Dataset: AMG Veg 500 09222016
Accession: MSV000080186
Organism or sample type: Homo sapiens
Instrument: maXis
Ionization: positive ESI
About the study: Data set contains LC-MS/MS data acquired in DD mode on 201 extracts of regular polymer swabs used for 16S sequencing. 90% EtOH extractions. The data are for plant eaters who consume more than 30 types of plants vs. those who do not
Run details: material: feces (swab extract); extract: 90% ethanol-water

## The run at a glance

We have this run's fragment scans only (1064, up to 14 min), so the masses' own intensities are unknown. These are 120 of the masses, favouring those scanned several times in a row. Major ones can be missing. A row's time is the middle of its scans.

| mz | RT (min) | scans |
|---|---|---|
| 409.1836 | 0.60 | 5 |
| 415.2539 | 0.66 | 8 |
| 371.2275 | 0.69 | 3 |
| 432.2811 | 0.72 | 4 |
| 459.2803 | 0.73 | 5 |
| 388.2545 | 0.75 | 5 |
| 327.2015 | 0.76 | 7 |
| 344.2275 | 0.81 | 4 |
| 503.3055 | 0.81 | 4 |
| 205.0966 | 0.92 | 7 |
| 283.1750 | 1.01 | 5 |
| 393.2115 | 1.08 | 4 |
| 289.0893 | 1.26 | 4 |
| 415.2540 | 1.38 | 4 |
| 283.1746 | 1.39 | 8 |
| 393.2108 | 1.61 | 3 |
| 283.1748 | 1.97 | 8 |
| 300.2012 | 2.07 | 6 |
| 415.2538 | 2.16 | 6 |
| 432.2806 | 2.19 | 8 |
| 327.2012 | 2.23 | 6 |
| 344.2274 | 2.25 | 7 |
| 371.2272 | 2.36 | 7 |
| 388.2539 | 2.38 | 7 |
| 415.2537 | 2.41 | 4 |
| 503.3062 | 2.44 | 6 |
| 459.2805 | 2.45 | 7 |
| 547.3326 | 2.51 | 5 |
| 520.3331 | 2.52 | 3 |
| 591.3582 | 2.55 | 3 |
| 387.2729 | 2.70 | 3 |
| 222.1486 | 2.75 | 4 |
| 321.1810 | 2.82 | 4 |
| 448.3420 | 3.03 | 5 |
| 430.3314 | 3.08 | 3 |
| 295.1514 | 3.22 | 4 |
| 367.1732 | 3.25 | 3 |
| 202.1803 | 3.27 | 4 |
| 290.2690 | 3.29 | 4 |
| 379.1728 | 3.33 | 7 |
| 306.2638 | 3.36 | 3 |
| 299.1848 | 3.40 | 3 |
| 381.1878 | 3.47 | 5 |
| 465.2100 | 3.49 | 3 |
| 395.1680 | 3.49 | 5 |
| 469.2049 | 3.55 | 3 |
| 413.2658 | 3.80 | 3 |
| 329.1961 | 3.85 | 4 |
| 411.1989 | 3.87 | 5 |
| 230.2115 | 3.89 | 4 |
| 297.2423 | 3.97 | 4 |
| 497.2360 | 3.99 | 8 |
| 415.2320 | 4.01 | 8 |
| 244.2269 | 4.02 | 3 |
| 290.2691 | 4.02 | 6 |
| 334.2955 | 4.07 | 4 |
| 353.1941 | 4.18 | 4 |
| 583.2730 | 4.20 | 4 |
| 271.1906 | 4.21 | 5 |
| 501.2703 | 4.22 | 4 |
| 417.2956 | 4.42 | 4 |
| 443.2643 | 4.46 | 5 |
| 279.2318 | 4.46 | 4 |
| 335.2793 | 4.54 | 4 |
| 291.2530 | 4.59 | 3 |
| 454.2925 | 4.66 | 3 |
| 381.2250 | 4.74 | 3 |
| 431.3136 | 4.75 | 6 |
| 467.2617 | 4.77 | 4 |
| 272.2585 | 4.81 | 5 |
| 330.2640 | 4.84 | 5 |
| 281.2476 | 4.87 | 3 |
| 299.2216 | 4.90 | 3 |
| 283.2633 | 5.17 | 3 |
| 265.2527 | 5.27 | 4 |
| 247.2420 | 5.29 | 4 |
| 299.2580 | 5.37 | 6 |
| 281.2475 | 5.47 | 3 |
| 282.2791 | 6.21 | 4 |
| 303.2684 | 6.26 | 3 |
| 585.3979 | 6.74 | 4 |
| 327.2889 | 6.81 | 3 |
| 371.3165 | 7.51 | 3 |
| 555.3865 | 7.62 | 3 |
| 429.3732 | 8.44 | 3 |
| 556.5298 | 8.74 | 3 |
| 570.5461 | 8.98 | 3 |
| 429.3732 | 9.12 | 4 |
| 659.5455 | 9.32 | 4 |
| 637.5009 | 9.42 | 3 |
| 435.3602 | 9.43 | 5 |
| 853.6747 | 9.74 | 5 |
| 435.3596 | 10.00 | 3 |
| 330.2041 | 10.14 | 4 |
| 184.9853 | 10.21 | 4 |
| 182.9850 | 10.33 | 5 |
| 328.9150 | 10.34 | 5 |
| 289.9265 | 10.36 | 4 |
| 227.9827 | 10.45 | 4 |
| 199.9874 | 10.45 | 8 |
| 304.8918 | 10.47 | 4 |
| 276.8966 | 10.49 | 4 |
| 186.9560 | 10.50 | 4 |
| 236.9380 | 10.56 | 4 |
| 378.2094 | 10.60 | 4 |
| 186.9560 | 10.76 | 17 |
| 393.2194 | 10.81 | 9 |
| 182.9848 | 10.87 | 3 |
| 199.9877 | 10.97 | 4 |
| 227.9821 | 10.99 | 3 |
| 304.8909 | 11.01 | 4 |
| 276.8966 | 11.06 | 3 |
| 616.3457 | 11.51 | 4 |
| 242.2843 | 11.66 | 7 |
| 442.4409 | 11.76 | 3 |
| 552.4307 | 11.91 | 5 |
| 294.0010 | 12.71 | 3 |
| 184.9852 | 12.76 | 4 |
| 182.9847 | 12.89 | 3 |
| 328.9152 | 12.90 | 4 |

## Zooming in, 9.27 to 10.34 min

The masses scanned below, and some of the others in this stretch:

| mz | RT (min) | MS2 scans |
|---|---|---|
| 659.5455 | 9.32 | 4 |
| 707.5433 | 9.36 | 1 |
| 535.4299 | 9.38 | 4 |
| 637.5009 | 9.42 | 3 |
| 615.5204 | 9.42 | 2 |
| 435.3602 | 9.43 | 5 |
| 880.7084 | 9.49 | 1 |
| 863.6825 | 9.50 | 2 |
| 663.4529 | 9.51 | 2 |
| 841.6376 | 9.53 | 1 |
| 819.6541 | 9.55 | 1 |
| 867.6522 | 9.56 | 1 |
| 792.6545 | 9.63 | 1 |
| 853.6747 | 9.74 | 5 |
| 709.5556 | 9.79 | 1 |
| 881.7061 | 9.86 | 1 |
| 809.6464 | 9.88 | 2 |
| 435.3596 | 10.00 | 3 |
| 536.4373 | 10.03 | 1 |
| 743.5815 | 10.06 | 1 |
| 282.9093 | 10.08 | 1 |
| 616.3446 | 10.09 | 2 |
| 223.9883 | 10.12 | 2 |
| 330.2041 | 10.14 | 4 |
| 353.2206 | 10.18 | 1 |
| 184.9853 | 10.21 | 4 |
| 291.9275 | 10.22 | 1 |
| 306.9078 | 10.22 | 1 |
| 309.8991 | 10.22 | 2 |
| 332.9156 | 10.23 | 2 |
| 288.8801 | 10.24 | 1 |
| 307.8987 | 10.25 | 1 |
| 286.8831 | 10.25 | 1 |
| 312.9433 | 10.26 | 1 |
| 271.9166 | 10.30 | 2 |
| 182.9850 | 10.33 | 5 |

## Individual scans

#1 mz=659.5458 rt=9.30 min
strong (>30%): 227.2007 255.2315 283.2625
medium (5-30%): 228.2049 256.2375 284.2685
Best ion formula, uncertain: C38H75O8+. Another ion of the same compound would help confirm this.
Peaks:
- 227.2007 C14H27O2+
- 255.2315 C16H31O2+
- 283.2625 C18H35O2+

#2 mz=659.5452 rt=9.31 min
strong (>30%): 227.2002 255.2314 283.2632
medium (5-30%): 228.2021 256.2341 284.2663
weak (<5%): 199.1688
Best ion formula, uncertain: C38H75O8+. Another ion of the same compound would help confirm this.
Peaks:
- 227.2002 C14H27O2+
- 255.2314 C16H31O2+
- 283.2632 C18H35O2+

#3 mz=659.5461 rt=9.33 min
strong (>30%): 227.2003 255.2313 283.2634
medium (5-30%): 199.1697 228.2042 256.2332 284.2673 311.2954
Best ion formula, uncertain: C38H75O8+. Another ion of the same compound would help confirm this.
Peaks:
- 227.2003 C14H27O2+
- 255.2313 C16H31O2+

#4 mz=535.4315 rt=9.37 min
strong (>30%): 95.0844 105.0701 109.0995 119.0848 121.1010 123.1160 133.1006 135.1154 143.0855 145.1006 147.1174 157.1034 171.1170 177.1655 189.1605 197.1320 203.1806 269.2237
Fragments with one fitting formula: 145.1006 C11H13+, 143.0855 C11H11+, 135.1154 C10H15+, 133.1006 C10H13+, 123.1160 C9H15+, 121.1010 C9H13+, 119.0848 C9H11+, 105.0701 C8H9+, 95.0844 C7H11+.

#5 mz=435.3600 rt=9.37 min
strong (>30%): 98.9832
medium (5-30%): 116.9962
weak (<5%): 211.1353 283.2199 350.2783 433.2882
Tentatively Tris(2-ethylhexyl)phosphate, CCCCC(CC)COP(=O)(OCC(CC)CCCC)OCC(CC)CCCC (C24H51O4P, [M+H]+). Likely class: Organic phosphoric acids and derivatives. A better scan would help confirm this.
Candidates for C24H51O4P [M+H]+, with the chance of each:
- Tris(2-ethylhexyl)phosphate, CCCCC(CC)COP(=O)(OCC(CC)CCCC)OCC(CC)CCCC, p=0.52
- trioctyl phosphate, CCCCCCCCOP(=O)(OCCCCCCCC)OCCCCCCCC, p=0.12
- tris(6-methylheptan-2-yl) phosphate, CC(C)CCCC(C)OP(=O)(OC(C)CCCC(C)C)OC(C)CCCC(C)C, p=0.05
- trioctan-4-yl phosphate, CCCCC(CCC)OP(=O)(OC(CCC)CCCC)OC(CCC)CCCC, p=0.04
- tris(5-methylheptyl) phosphate, CCC(C)CCCCOP(=O)(OCCCCC(C)CC)OCCCCC(C)CC, p=0.04
- none of these, p=0.23
Peaks:
- 98.9832 H4O4P+

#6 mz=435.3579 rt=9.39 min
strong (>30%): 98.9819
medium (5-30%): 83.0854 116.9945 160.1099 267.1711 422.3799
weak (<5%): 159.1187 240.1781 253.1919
Best ion formula, uncertain: C24H52O4P+. A better scan would help confirm this. Some main peaks are unassigned, so the spectrum may be mixed.

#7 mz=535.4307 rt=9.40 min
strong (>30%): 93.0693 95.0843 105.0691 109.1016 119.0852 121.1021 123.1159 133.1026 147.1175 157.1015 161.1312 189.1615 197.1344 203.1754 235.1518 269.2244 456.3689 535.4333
Fragments with one fitting formula: 161.1312 C12H17+, 123.1159 C9H15+, 119.0852 C9H11+, 105.0691 C8H9+, 95.0843 C7H11+, 93.0693 C7H9+.

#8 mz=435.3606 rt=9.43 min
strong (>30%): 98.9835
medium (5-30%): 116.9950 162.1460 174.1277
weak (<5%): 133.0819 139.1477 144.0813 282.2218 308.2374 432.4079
[M+H]+ of C24H51O4P; a weak lead is Tris(2-ethylhexyl)phosphate, CCCCC(CC)COP(=O)(OCC(CC)CCCC)OCC(CC)CCCC or something close to it. Likely class: Organic phosphoric acids and derivatives.
Candidates for C24H51O4P [M+H]+, with the chance of each:
- Tris(2-ethylhexyl)phosphate, CCCCC(CC)COP(=O)(OCC(CC)CCCC)OCC(CC)CCCC, p=0.33
- none of these, p=0.67
Peaks:
- 98.9835 H4O4P+

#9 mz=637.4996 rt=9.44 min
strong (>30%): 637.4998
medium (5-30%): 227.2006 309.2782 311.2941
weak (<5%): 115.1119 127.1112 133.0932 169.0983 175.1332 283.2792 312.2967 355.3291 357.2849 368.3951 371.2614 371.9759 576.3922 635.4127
Fragments with one fitting formula: 127.1112 C8H15O+, 115.1119 C7H15O+.

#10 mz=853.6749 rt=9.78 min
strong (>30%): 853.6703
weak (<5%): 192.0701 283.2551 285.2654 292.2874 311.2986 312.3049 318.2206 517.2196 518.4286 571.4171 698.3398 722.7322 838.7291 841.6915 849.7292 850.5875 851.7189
Best ion formula, uncertain: C48H94NaO10+. Another ion of the same compound would help confirm this.

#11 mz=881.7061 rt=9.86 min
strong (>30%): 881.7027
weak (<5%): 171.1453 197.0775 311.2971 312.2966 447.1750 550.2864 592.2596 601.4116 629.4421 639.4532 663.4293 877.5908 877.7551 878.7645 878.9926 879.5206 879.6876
Best ion formula, uncertain: C48H98NO12+. What was isolated is the M+1 isotope of that ion.

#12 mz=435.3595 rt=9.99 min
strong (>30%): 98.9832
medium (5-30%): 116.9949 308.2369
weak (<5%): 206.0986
[M+H]+ of C24H51O4P; a weak lead is Tris(2-ethylhexyl)phosphate, CCCCC(CC)COP(=O)(OCC(CC)CCCC)OCC(CC)CCCC or something close to it. Likely class: Organic phosphoric acids and derivatives.
Candidates for C24H51O4P [M+H]+, with the chance of each:
- Tris(2-ethylhexyl)phosphate, CCCCC(CC)COP(=O)(OCC(CC)CCCC)OCC(CC)CCCC, p=0.33
- didodecyl hydrogen phosphate, CCCCCCCCCCCCOP(=O)(O)OCCCCCCCCCCCC, p=0.04
- trioctyl phosphate, CCCCCCCCOP(=O)(OCCCCCCCC)OCCCCCCCC, p=0.04
- none of these, p=0.59
Peaks:
- 98.9832 H4O4P+

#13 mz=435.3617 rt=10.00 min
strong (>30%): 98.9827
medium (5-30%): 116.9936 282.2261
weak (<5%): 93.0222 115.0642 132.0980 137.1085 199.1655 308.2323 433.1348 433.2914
[M+H]+ of C24H51O4P; a weak lead is Tris(2-ethylhexyl)phosphate, CCCCC(CC)COP(=O)(OCC(CC)CCCC)OCC(CC)CCCC or something close to it. Likely class: Organic phosphoric acids and derivatives. A better scan would help confirm this.
Candidates for C24H51O4P [M+H]+, with the chance of each:
- Tris(2-ethylhexyl)phosphate, CCCCC(CC)COP(=O)(OCC(CC)CCCC)OCC(CC)CCCC, p=0.27
- didodecyl hydrogen phosphate, CCCCCCCCCCCCOP(=O)(O)OCCCCCCCCCCCC, p=0.03
- trioctyl phosphate, CCCCCCCCOP(=O)(OCCCCCCCC)OCCCCCCCC, p=0.03
- none of these, p=0.67
Peaks:
- 98.9827 H4O4P+

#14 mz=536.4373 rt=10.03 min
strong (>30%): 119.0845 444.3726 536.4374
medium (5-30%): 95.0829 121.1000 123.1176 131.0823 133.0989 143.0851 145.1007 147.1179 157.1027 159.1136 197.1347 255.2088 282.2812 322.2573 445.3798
Fragments with one fitting formula: 145.1007 C11H13+, 143.0851 C11H11+, 121.1000 C9H13+, 119.0845 C9H11+.

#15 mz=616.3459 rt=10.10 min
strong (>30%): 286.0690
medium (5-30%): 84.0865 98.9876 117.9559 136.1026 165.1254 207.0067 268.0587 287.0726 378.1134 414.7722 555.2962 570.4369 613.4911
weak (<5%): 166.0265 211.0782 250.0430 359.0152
C27H55NO12P+; most likely C27H54NO12P as [M+H]+. No structure assigned. A better scan would help confirm this.
Peaks:
- 166.0265 C4H9NO4P+
- 268.0587 C15H10NO4+
- 286.0690 C15H12NO5+
- 378.1134 C11H25NO11P+

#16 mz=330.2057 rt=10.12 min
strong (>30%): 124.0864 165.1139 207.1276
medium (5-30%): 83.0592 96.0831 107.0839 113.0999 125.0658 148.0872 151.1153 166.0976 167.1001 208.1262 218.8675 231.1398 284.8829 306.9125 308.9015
Fragments with one fitting formula: 124.0864 C6H10N3+, 83.0592 C4H7N2+.

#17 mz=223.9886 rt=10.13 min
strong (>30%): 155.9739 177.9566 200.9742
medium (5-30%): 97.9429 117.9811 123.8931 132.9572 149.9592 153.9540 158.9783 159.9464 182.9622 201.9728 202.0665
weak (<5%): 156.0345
Likely inorganic or metal-containing ion. A better scan would help confirm this.

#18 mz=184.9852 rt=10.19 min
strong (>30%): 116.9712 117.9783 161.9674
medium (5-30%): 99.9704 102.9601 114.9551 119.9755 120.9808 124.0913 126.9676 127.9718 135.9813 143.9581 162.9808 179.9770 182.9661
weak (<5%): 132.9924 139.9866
Likely inorganic or metal-containing ion.

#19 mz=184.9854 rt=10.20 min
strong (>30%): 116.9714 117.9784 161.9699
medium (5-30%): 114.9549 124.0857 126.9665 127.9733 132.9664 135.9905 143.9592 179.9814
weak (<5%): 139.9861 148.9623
Likely inorganic or metal-containing ion.

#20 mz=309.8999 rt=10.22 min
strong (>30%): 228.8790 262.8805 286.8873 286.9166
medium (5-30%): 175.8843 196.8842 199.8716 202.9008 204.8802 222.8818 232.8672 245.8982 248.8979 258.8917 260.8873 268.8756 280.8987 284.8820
Likely inorganic or metal-containing ion.

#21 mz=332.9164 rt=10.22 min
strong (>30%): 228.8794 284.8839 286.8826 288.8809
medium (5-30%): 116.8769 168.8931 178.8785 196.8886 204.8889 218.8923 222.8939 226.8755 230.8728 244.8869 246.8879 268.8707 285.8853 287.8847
Likely inorganic or metal-containing ion.

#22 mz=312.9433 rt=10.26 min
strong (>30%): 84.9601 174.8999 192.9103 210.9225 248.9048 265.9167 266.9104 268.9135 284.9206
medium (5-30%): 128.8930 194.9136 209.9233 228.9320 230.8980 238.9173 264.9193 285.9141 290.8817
Likely inorganic or metal-containing ion.

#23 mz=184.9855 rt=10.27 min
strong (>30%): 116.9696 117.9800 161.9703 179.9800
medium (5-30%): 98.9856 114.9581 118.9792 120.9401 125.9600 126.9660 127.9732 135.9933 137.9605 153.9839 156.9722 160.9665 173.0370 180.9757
Likely inorganic or metal-containing ion.

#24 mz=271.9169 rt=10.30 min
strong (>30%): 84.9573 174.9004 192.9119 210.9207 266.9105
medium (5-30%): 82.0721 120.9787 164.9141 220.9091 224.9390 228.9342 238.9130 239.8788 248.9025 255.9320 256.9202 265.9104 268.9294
Likely inorganic or metal-containing ion.

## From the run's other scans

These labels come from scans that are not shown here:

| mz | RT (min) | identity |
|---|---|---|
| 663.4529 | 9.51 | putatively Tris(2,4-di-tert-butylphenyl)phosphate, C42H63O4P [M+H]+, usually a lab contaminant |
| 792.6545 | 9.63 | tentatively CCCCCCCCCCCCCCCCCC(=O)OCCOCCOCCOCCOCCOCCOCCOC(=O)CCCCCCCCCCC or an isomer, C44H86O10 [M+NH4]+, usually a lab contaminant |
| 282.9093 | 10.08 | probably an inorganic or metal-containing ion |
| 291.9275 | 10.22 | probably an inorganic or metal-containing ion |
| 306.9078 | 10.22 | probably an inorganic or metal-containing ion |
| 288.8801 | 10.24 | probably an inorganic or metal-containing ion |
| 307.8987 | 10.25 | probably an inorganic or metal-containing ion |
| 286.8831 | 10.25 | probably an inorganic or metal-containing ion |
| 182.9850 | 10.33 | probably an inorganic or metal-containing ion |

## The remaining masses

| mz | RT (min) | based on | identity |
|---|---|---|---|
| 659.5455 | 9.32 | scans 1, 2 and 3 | tentatively C38H75O8+ |
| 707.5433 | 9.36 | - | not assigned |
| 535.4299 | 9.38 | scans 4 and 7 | not assigned |
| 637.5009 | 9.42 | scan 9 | not assigned |
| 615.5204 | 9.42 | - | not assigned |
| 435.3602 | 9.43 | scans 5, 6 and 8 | tentatively Tris(2-ethylhexyl)phosphate, C24H51O4P [M+H]+, usually a lab contaminant |
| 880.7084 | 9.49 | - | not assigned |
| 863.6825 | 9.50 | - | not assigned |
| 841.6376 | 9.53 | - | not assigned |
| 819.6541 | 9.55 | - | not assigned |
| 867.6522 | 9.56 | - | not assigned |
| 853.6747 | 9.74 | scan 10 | tentatively C48H94NaO10+ |
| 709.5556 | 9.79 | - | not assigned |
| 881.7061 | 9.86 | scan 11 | perhaps an isotope peak of C48H98NO12+ |
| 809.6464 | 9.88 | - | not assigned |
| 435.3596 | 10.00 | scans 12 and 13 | tentatively Tris(2-ethylhexyl)phosphate or an isomer, C24H51O4P [M+H]+, usually a lab contaminant |
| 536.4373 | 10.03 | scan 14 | not assigned |
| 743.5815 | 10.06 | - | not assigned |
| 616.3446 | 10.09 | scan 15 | probably C27H54NO12P [M+H]+ |
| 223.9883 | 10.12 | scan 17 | probably an inorganic or metal-containing ion |
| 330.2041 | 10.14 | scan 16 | not assigned |
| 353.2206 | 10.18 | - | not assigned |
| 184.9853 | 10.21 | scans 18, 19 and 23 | probably an inorganic or metal-containing ion |
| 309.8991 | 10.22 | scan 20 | probably an inorganic or metal-containing ion |
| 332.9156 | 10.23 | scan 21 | probably an inorganic or metal-containing ion |
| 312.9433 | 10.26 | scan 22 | probably an inorganic or metal-containing ion |
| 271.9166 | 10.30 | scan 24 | probably an inorganic or metal-containing ion |